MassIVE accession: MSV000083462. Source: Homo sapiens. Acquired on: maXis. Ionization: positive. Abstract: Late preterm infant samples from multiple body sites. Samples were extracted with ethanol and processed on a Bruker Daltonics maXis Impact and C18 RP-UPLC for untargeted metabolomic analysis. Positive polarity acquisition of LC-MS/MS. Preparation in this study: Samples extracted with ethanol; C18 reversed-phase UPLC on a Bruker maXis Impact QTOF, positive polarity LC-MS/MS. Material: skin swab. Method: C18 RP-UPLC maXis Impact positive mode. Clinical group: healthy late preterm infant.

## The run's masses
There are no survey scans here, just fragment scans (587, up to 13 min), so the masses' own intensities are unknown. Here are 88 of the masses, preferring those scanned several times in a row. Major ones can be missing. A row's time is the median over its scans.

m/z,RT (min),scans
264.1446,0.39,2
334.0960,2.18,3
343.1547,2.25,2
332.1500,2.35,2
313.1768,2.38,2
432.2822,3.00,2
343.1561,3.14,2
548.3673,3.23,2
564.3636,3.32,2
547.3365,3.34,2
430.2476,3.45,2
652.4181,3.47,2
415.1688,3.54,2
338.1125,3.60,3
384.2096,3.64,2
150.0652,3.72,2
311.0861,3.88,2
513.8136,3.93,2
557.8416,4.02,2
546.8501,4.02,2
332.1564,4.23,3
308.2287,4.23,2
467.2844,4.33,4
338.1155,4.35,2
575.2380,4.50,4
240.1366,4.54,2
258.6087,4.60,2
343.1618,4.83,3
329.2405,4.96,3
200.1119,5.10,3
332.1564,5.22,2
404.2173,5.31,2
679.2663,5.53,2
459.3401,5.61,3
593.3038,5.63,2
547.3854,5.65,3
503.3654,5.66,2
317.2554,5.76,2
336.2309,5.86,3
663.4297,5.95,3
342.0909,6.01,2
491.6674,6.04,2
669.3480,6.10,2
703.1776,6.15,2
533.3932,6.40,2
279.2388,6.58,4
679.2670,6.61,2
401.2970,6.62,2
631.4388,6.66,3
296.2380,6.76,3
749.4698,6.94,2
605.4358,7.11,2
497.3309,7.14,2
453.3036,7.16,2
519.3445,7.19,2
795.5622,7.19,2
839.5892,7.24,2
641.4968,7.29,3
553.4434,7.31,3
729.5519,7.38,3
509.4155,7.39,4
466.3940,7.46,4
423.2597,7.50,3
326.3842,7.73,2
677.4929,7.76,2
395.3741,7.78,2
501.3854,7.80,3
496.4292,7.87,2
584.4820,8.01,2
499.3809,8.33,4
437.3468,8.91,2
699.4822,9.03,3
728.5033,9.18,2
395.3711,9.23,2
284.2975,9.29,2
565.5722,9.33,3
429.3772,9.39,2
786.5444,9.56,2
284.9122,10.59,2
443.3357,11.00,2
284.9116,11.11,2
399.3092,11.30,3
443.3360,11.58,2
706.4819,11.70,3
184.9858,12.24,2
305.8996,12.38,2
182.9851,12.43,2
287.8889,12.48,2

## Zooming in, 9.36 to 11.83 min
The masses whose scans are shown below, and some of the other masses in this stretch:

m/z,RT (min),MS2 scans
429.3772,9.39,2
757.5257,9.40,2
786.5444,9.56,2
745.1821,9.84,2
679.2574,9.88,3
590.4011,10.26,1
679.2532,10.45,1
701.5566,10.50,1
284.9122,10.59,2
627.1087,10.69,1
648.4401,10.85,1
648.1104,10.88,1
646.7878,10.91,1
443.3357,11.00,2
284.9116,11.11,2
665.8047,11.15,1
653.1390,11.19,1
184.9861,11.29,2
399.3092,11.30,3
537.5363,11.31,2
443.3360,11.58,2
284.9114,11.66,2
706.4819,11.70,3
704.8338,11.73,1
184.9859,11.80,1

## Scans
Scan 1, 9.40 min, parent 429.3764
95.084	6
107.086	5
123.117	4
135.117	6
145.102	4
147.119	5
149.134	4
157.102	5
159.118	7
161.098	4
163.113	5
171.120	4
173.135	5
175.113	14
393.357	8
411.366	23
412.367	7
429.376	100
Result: [M+H]+ of C29H48O2; a weak lead is CCC(CCC(C)C1CCC2C3C(=O)C=C4CC(O)CCC4(C)C3CCC12C)C(C)C or something close to it. Estimated probability 0.51. Likely class: Steroids and steroid derivatives.
Peak formulas, by exact mass: 429.376 = precursor; 411.366 = C29H47O+; 175.113 = C12H15O+; 163.113 = C11H15O+; 161.098 = C11H13O+; 159.118 = C12H15+; 157.102 = C12H13+; 149.134 = C11H17+; 145.102 = C11H13+; 135.117 = C10H15+; 123.117 = C9H15+; 107.086 = C8H11+; 95.084 = C7H11+
Chance of each structure for C29H48O2 [M+H]+: CCC(CCC(C)C1CCC2C3C(=O)C=C4CC(O)CCC4(C)C3CCC12C)C(C)C, p=0.24; 6alpha-hydroxystigmast-4-en-3-one, CCC(CCC(C)C1CCC2C3CC(O)C4=CC(=O)CCC4(C)C3CCC12C)C(C)C, p=0.10; CCC(CCC(C)C1CCC2C3C(C=O)=C4CC(O)CCC4(C)C3CCC12C)C(C)C, p=0.05; something else, p=0.61

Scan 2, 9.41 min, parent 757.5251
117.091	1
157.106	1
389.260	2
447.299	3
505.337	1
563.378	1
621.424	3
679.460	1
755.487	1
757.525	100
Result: Tentative composition C42H75N2NaO6P+. Another ion of the same compound would help confirm this. Estimated probability 0.88.
Peak formulas, by exact mass: 757.525 = precursor; 117.091 = C6H13O2+

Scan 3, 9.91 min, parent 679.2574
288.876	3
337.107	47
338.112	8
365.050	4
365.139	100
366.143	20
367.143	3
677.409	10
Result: Formula candidates: C31H44NaO15+, score 0.15.

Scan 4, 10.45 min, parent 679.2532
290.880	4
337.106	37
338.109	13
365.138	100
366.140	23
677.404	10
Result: Formula candidates: C40H39O10+, score 0.15.

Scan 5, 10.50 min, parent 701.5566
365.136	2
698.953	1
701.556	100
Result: Tentative composition C38H78NaO9+. Another ion of the same compound would help confirm this.

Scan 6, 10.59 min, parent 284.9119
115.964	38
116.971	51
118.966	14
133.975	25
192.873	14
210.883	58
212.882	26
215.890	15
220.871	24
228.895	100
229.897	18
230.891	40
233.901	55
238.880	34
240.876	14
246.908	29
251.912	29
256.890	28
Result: Likely inorganic or metal-containing ion. Estimated probability 0.80.

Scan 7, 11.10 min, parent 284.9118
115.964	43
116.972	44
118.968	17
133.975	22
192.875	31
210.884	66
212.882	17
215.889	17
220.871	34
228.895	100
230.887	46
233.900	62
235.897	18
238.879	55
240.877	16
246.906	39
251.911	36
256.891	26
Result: Likely inorganic or metal-containing ion. Estimated probability 0.80.

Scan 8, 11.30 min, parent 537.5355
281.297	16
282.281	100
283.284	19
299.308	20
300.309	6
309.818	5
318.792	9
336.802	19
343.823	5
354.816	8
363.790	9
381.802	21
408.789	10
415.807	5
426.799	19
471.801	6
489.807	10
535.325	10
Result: [M+H]+ of C34H68N2O2; a weak lead is N-[2-(hexadecanoylamino)ethyl]hexadecanamide, CCCCCCCCCCCCCCCC(=O)NCCNC(=O)CCCCCCCCCCCCCCC or something close to it. Estimated probability 0.65. Likely class: Fatty Acyls.
Peak formulas, by exact mass: 299.308 = C18H39N2O+; 282.281 = C18H36NO+; 281.297 = C18H37N2+

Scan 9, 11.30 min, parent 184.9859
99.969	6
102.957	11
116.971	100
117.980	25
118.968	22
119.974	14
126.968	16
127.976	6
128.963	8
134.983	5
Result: Likely inorganic or metal-containing ion. Estimated probability 0.80.

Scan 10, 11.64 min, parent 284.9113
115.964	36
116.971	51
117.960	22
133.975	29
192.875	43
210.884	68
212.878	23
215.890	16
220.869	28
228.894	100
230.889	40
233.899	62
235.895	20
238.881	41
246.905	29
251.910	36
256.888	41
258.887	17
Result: Likely inorganic or metal-containing ion. Estimated probability 0.80.

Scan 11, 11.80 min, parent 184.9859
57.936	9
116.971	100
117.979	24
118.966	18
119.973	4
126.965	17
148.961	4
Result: Likely inorganic or metal-containing ion. Estimated probability 0.80.

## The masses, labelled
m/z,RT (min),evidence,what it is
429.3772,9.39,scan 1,"tentatively CCC(CCC(C)C1CCC2C3C(=O)C=C4CC(O)CCC4(C)C3CCC12C)C(C)C or an isomer, C29H48O2 [M+H]+"
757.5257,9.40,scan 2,tentatively C42H75N2NaO6P+
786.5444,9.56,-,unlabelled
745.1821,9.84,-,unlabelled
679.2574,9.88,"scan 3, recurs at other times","unlabelled (perhaps background, or a peak's tail)"
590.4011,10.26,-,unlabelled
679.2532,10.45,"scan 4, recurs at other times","unlabelled (perhaps background, or a peak's tail)"
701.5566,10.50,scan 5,tentatively C38H78NaO9+
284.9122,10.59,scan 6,probably an inorganic or metal-containing ion
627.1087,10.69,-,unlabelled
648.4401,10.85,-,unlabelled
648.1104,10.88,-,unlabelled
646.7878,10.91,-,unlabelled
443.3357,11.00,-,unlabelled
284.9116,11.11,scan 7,probably an inorganic or metal-containing ion
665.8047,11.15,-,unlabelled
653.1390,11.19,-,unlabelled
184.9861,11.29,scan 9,probably an inorganic or metal-containing ion
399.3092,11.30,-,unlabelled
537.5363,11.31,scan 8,"tentatively N-[2-(hexadecanoylamino)ethyl]hexadecanamide or an isomer, C34H68N2O2 [M+H]+, usually a lab contaminant"
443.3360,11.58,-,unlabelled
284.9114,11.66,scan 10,probably an inorganic or metal-containing ion
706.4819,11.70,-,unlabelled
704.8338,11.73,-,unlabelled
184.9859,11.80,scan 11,probably an inorganic or metal-containing ion